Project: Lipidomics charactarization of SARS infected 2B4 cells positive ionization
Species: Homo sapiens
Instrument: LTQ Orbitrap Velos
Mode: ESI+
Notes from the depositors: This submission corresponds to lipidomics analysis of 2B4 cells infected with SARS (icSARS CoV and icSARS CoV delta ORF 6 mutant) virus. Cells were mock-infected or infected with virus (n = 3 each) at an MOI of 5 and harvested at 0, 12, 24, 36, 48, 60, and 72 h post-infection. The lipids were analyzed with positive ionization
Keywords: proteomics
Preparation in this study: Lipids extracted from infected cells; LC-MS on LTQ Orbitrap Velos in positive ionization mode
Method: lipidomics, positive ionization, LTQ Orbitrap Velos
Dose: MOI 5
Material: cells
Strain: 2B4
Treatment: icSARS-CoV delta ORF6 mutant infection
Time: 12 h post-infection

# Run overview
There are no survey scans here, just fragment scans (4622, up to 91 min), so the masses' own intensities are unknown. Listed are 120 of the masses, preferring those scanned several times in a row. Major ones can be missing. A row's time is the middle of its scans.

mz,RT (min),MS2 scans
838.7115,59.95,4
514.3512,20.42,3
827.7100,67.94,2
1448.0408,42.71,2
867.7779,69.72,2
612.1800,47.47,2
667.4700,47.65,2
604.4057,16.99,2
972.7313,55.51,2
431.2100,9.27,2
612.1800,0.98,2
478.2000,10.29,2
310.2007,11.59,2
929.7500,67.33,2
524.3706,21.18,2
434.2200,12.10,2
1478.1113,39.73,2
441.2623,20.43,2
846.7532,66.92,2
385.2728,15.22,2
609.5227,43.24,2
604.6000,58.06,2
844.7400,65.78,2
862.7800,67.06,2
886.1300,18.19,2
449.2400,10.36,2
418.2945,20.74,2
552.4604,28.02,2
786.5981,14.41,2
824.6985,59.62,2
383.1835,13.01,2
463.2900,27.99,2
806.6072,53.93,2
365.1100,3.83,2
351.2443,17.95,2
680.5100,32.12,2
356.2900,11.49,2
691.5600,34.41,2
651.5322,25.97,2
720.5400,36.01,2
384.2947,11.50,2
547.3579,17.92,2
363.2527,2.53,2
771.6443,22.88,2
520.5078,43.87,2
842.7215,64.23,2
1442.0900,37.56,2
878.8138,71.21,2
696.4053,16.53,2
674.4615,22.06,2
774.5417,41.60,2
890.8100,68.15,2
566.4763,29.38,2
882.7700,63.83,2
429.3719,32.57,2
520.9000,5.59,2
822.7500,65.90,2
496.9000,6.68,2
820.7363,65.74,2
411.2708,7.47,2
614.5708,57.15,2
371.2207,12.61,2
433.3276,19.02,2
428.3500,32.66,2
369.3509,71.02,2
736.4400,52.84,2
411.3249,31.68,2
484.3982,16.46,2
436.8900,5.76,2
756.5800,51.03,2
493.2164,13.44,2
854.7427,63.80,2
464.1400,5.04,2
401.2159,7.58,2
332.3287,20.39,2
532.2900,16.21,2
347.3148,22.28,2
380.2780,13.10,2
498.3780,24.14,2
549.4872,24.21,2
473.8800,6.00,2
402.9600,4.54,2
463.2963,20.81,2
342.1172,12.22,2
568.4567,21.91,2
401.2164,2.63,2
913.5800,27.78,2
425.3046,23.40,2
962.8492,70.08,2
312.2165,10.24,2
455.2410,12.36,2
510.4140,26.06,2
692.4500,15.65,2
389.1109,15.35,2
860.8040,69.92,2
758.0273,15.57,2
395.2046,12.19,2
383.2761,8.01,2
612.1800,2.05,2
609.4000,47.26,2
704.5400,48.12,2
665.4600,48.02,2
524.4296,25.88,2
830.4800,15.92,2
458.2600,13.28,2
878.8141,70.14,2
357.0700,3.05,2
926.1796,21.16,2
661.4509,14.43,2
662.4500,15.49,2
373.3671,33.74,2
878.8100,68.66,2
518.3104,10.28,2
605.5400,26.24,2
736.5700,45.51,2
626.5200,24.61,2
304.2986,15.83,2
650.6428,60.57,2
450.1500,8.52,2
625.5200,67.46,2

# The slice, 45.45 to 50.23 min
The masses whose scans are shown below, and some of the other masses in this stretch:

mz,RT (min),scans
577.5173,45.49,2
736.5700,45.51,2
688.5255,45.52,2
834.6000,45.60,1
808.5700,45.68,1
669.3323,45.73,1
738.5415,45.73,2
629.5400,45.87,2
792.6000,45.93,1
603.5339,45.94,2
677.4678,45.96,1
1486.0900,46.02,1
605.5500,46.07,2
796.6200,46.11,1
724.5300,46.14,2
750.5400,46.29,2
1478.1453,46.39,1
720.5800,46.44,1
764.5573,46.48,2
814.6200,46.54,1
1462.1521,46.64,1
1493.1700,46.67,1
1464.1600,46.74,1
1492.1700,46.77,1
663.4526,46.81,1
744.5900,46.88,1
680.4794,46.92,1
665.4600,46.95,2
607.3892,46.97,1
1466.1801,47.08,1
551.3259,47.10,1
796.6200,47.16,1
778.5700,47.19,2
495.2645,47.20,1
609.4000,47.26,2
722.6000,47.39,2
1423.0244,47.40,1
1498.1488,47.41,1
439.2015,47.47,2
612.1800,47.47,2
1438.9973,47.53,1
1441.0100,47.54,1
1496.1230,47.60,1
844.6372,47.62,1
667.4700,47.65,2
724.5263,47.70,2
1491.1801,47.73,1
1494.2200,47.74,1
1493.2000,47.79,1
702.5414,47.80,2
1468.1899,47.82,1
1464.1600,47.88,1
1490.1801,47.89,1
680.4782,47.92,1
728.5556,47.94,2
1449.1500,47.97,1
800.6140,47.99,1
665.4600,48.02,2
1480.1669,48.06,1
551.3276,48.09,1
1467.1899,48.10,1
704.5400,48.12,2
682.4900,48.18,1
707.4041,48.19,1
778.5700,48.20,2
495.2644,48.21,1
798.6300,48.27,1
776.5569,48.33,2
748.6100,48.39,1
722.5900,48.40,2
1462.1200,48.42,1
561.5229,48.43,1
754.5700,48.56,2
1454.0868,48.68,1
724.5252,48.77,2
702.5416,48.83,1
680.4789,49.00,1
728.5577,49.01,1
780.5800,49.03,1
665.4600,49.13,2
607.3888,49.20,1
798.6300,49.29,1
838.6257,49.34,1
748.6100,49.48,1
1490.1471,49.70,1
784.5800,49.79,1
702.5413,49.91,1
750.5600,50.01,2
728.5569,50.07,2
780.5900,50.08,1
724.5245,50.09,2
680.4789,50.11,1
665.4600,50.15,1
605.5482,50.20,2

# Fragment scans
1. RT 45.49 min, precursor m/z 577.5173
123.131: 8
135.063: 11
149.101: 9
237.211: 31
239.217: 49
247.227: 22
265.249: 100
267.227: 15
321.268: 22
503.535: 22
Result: Composition C37H69O4+; not identified further. This scan alone may not settle the call. Much of the strong signal is not assigned to this ion.

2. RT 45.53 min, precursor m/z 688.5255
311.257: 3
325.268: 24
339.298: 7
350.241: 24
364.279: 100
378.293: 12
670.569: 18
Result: Composition C38H75NO7P+; not identified further. This scan alone may not settle the call.

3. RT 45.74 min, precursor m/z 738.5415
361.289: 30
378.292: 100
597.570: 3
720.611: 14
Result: Composition C42H77NO7P+; not identified further. Likely class: Glycerophospholipids. This scan alone may not settle the call.
Peak assignments: 361.289 C27H37+

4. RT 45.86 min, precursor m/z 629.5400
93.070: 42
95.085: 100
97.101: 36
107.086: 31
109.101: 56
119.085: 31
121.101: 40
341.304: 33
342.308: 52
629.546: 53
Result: Fragments with one fitting formula: 121.101 C9H13+, 119.085 C9H11+, 109.101 C8H13+, 107.086 C8H11+, 97.101 C7H13+, 95.085 C7H11+, 93.070 C7H9+. Formula: undetermined. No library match.

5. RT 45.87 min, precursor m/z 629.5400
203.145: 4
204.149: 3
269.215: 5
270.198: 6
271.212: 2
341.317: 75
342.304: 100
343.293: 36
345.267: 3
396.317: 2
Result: Tentative composition C41H71O4+. The selected precursor is its M+2 isotope peak.

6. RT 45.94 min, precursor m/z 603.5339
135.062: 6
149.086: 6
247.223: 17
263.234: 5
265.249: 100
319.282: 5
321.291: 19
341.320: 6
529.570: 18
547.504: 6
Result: Tentative composition C39H71O4+. Much of the strong signal is not assigned to this ion.

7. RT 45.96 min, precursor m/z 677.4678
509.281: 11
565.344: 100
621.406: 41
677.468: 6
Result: Tentative composition C43H66O4P+.
Peak assignments: 509.281 C31H42O4P+; 565.344 C35H50O4P+; 621.406 C39H58O4P+ loss of C4H8; 677.468 C43H66O4P+ precursor

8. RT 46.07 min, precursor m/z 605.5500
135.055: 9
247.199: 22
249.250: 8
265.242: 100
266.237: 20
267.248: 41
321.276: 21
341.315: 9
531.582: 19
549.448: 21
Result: Composition C39H73O4+; not identified further. This scan alone may not settle the call. Much of the strong signal is not assigned to this ion.

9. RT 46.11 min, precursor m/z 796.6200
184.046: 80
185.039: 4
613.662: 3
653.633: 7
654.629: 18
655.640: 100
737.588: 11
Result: Tentative composition C46H87NO7P+.

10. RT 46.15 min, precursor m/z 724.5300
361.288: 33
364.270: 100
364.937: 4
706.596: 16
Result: Tentative composition C41H75NO7P+. This scan alone may not settle the call.

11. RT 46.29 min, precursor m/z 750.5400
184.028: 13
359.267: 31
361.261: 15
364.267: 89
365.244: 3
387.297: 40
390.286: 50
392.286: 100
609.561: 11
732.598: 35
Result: Tentative composition C43H77NO7P+.

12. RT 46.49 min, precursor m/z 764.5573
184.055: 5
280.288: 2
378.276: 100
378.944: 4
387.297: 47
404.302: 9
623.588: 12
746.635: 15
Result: A weak lead: PC O-36:6, C44H78NO7P, [M+H]+.
Peak assignments: 378.276 C19H41NO4P+

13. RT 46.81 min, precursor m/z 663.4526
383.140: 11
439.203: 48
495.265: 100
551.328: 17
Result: [M+H]+ of C42H63O4P; probably Tris(2,4-di-tert-butylphenyl)phosphate, CC(C)(C)c1ccc(OP(=O)(Oc2ccc(C(C)(C)C)cc2C(C)(C)C)Oc2ccc(C(C)(C)C)cc2C(C)(C)C)c(C(C)(C)C)c1 or a near isomer. Likely class: Organic phosphoric acids and derivatives.
Peak assignments: 383.140 C22H24O4P+; 439.203 C26H32O4P+; 495.265 C30H40O4P+; 551.328 C34H48O4P+
Candidates for C42H63O4P [M+H]+, with the chance of each: Tris(2,4-di-tert-butylphenyl)phosphate, CC(C)(C)c1ccc(OP(=O)(Oc2ccc(C(C)(C)C)cc2C(C)(C)C)Oc2ccc(C(C)(C)C)cc2C(C)(C)C)c(C(C)(C)C)c1, p=0.43; tris(3,5-ditert-butylphenyl) phosphate, CC(C)(C)c1cc(OP(=O)(Oc2cc(C(C)(C)C)cc(C(C)(C)C)c2)Oc2cc(C(C)(C)C)cc(C(C)(C)C)c2)cc(C(C)(C)C)c1, p=0.03; none of these, p=0.54

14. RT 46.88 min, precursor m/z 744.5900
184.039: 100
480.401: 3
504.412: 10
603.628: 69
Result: Tentative composition C42H83NO7P+. This scan alone may not settle the call.
Peak assignments: 184.039 C11H6NO2+

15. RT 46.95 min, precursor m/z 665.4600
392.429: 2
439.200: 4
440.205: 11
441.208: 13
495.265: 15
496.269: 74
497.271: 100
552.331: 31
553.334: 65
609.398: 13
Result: Tentative composition C42H64O4P+. The selected precursor is its M+2 isotope peak.

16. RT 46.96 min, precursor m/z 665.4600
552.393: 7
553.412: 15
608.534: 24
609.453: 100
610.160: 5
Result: Tentative composition C42H64O4P+. The selected precursor is its M+2 isotope peak.

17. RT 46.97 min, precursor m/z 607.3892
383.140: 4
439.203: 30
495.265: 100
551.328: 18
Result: Likely formula C38H55O4P ([M+H]+, ion C38H56O4P+). Likely class: Organic phosphoric acids and derivatives.
Peak assignments: 383.140 C22H24O4P+; 439.203 C26H32O4P+; 495.265 C30H40O4P+; 551.328 C34H48O4P+ loss of C4H8
Candidates for C38H55O4P [M+H]+, with the chance of each: CC(C)(C)c1ccc(OP(=O)(Oc2ccc(C(C)(C)C)cc2C(C)(C)C)Oc2ccc(C(C)(C)C)cc2C(C)(C)C)cc1 (in silico), p=0.16; (2-tert-butylphenyl) bis(2,4-ditert-butylphenyl) phosphate, CC(C)(C)c1ccc(OP(=O)(Oc2ccccc2C(C)(C)C)Oc2ccc(C(C)(C)C)cc2C(C)(C)C)c(C(C)(C)C)c1, p=0.04; none of these, p=0.80

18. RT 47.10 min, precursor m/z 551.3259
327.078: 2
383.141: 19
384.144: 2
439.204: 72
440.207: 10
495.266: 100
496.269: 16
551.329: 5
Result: Likely formula C34H47O4P ([M+H]+, ion C34H48O4P+).
Peak assignments: 383.141 C22H24O4P+; 439.204 C26H32O4P+; 495.266 C30H40O4P+ loss of C4H8; 551.329 C34H48O4P+ precursor
Candidates for C34H47O4P [M+H]+, with the chance of each: bis(2,4-ditert-butylphenyl) phenyl phosphate, CC(C)(C)c1ccc(OP(=O)(Oc2ccccc2)Oc2ccc(C(C)(C)C)cc2C(C)(C)C)c(C(C)(C)C)c1, p=0.15; CC(C)(C)c1ccc(OP(=O)(Oc2ccc(C(C)(C)C)cc2)Oc2ccc(C(C)(C)C)cc2C(C)(C)C)cc1 (in silico), p=0.03; none of these, p=0.82

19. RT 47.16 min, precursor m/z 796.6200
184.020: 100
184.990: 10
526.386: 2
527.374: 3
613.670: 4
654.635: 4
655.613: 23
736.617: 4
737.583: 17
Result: Tentative composition C46H87NO7P+. Much of the strong signal is not assigned to this ion.

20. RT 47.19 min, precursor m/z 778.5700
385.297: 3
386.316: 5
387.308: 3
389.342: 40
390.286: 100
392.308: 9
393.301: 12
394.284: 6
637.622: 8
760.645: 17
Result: Composition C45H81NO7P+; not identified further. This scan alone may not settle the call.

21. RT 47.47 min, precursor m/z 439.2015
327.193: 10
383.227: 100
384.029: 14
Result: Tentative composition C26H32O4P+. This scan alone may not settle the call. Much of the strong signal is not assigned to this ion.

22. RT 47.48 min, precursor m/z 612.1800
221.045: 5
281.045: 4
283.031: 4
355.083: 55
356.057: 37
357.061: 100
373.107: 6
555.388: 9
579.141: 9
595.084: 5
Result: Likely siloxane background ion. This scan alone may not settle the call.

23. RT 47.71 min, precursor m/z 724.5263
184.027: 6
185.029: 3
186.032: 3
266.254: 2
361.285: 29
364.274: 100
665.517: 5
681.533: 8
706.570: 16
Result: Tentative composition C41H75NO7P+. Likely class: Glycerophospholipids. This scan alone may not settle the call.
Peak assignments: 361.285 C20H42O3P+

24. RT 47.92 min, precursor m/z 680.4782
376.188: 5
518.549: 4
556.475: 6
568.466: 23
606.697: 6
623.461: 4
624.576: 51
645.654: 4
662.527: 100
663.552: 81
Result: Tentative composition C42H67NO4P+. Another ion of the same compound would help confirm this. Much of the strong signal is not assigned to this ion.

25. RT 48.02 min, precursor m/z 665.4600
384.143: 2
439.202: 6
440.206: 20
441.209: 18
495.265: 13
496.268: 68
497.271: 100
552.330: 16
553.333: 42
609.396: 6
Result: Tentative composition C42H64O4P+. The selected precursor is its M+2 isotope peak.

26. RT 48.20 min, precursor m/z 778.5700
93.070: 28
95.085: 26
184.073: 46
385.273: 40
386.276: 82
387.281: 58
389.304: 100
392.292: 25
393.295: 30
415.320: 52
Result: Tentative composition C45H81NO7P+.
Peak assignments: 93.070 C7H9+; 95.085 C7H11+; 184.073 C5H15NO4P+; 389.304 C25H41O3+; 392.292 C20H43NO4P+; 415.320 C27H43O3+

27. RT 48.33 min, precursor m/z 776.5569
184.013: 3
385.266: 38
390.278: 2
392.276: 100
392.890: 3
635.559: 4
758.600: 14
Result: Composition C45H79NO7P+; not identified further.

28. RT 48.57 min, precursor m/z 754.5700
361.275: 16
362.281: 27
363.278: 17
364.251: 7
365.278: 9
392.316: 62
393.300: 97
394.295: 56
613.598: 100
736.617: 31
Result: Tentative composition C43H81NO7P+. This scan alone may not settle the call.
Peak assignments: 362.281 C19H41NO3P+; 363.278 C22H37NO3+•; 392.316 C24H42NO3+; 393.300 C24H41O4+; 394.295 C23H40NO4+

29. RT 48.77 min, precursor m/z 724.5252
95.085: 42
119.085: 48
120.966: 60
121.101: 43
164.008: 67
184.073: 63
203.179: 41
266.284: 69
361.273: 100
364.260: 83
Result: Tentative composition C41H75NO7P+. Likely class: Glycerophospholipids.
Peak assignments: 95.085 C7H11+; 119.085 C9H11+; 121.101 C9H13+; 184.073 C5H15NO4P+; 203.179 C15H23+; 266.284 C18H36N+; 361.273 C23H37O3+; 364.260 C18H39NO4P+

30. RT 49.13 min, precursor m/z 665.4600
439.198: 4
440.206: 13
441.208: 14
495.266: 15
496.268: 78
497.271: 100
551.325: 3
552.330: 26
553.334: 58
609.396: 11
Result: Tentative composition C42H64O4P+. The selected precursor is its M+2 isotope peak.

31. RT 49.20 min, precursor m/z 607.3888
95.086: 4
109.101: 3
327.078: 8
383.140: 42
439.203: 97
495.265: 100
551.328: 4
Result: Likely formula C38H55O4P ([M+H]+, ion C38H56O4P+). Likely class: Organic phosphoric acids and derivatives.
Peak assignments: 95.086 C7H11+; 327.078 C18H16O4P+; 383.140 C22H24O4P+; 439.203 C26H32O4P+; 495.265 C30H40O4P+
Candidates for C38H55O4P [M+H]+, with the chance of each: CC(C)(C)c1ccc(OP(=O)(Oc2ccc(C(C)(C)C)cc2C(C)(C)C)Oc2ccc(C(C)(C)C)cc2C(C)(C)C)cc1 (in silico), p=0.16; (2-tert-butylphenyl) bis(2,4-ditert-butylphenyl) phosphate, CC(C)(C)c1ccc(OP(=O)(Oc2ccccc2C(C)(C)C)Oc2ccc(C(C)(C)C)cc2C(C)(C)C)c(C(C)(C)C)c1, p=0.04; none of these, p=0.80

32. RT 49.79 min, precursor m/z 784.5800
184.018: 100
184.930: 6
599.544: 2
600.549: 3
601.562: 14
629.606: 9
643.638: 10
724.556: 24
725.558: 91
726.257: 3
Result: Tentative composition C44H83NO8P+. This scan alone may not settle the call. Much of the strong signal is not assigned to this ion.

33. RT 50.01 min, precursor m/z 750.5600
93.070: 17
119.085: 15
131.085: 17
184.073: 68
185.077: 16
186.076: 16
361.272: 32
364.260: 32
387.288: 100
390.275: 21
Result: Fragments with one fitting formula: 131.085 C10H11+, 119.085 C9H11+, 93.070 C7H9+. Formula: undetermined. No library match.

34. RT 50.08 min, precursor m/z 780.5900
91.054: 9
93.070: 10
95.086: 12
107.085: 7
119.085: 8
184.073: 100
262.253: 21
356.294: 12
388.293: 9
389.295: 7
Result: Likely formula C45H82NO7P ([M+H]+, ion C45H83NO7P+). Likely class: Glycerophospholipids.
Peak assignments: 91.054 C7H7+; 93.070 C7H9+; 95.086 C7H11+; 107.085 C8H11+; 119.085 C9H11+; 184.073 C5H15NO4P+; 262.253 C18H32N+; 356.294 C24H38NO+

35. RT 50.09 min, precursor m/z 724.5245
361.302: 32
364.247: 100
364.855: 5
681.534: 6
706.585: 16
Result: Tentative composition C41H75NO7P+.
Peak assignments: 364.247 C21H34NO4+

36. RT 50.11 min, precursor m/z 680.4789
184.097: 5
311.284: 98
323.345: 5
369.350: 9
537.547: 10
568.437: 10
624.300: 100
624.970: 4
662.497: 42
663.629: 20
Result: Tentative composition C42H67NO4P+. Another ion of the same compound would help confirm this. Much of the strong signal is not assigned to this ion.

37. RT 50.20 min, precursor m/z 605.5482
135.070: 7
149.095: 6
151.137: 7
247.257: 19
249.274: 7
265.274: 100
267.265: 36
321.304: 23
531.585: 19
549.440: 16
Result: Composition C39H73O4+; not identified further. This scan alone may not settle the call. Much of the strong signal is not assigned to this ion.

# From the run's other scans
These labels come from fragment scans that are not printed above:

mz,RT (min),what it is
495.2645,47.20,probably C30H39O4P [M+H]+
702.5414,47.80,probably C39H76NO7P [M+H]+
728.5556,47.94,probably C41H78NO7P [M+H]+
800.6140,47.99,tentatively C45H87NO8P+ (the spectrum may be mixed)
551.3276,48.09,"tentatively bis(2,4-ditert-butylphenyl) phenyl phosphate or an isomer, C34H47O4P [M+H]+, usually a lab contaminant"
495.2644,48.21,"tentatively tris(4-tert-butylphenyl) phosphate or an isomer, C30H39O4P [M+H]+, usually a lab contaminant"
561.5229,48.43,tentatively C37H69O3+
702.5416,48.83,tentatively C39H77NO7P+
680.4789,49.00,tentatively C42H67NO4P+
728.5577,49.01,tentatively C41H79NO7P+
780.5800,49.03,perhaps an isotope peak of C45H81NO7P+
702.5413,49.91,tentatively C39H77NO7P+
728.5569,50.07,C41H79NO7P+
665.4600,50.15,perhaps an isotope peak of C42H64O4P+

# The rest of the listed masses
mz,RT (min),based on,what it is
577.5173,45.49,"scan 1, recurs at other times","probably C37H69O4+ (the spectrum may be mixed) (perhaps background, or a peak's tail)"
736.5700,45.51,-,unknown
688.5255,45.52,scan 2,probably C38H75NO7P+
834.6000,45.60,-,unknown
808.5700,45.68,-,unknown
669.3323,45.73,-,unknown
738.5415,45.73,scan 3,probably C42H77NO7P+
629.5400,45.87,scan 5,perhaps an isotope peak of C41H71O4+
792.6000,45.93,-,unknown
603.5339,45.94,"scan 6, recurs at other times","tentatively C39H71O4+ (the spectrum may be mixed) (perhaps background, or a peak's tail)"
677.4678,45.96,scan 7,tentatively C43H66O4P+
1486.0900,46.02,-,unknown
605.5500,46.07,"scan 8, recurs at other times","probably C39H73O4+ (the spectrum may be mixed) (perhaps background, or a peak's tail)"
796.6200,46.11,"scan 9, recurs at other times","tentatively C46H87NO7P+ (perhaps background, or a peak's tail)"
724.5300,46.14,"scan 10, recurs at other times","tentatively C41H75NO7P+ (perhaps background, or a peak's tail)"
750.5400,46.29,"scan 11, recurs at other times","tentatively C43H77NO7P+ (perhaps background, or a peak's tail)"
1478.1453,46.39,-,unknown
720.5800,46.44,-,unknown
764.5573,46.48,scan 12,"tentatively PC O-36:6, C44H78NO7P [M+H]+"
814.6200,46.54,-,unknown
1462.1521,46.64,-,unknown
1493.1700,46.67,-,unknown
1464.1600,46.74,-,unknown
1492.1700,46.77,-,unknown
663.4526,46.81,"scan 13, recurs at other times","likely Tris(2,4-di-tert-butylphenyl)phosphate or an isomer, C42H63O4P [M+H]+, usually a lab contaminant (perhaps background, or a peak's tail)"
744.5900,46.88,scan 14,tentatively C42H83NO7P+
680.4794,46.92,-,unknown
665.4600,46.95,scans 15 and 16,perhaps an isotope peak of C42H64O4P+
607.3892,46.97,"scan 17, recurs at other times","probably C38H55O4P [M+H]+ (perhaps background, or a peak's tail)"
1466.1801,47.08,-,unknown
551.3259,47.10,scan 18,probably C34H47O4P [M+H]+
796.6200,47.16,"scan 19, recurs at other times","tentatively C46H87NO7P+ (the spectrum may be mixed) (perhaps background, or a peak's tail)"
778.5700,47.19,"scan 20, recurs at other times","probably C45H81NO7P+ (perhaps background, or a peak's tail)"
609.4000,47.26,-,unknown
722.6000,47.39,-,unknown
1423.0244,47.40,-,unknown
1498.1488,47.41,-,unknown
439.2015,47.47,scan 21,tentatively C26H32O4P+ (the spectrum may be mixed)
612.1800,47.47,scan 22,probably a siloxane background ion
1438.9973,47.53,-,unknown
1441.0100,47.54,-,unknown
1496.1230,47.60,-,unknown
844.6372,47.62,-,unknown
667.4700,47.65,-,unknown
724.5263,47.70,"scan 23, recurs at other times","tentatively C41H75NO7P+ (perhaps background, or a peak's tail)"
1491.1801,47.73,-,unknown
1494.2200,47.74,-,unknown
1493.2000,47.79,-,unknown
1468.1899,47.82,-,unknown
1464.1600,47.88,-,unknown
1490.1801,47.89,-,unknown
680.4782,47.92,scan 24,tentatively C42H67NO4P+ (the spectrum may be mixed)
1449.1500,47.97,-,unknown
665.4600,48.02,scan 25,perhaps an isotope peak of C42H64O4P+
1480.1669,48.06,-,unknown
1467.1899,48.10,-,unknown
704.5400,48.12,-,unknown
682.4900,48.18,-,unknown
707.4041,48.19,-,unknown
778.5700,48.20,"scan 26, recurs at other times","tentatively C45H81NO7P+ (perhaps background, or a peak's tail)"
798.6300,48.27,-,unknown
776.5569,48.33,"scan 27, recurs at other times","probably C45H79NO7P+ (perhaps background, or a peak's tail)"
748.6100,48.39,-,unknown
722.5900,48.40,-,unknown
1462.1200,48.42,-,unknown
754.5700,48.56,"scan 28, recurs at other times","tentatively C43H81NO7P+ (perhaps background, or a peak's tail)"
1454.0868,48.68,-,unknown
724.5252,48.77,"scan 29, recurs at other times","tentatively C41H75NO7P+ (perhaps background, or a peak's tail)"
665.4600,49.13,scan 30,perhaps an isotope peak of C42H64O4P+
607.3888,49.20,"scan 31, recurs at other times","probably C38H55O4P [M+H]+ (perhaps background, or a peak's tail)"
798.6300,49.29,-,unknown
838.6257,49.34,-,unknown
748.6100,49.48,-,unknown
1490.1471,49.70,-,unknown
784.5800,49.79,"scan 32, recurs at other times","tentatively C44H83NO8P+ (the spectrum may be mixed) (perhaps background, or a peak's tail)"
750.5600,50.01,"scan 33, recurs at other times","unknown (perhaps background, or a peak's tail)"
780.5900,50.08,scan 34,probably C45H82NO7P [M+H]+
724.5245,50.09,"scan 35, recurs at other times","tentatively C41H75NO7P+ (perhaps background, or a peak's tail)"
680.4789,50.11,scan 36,tentatively C42H67NO4P+ (the spectrum may be mixed)
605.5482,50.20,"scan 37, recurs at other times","probably C39H73O4+ (the spectrum may be mixed) (perhaps background, or a peak's tail)"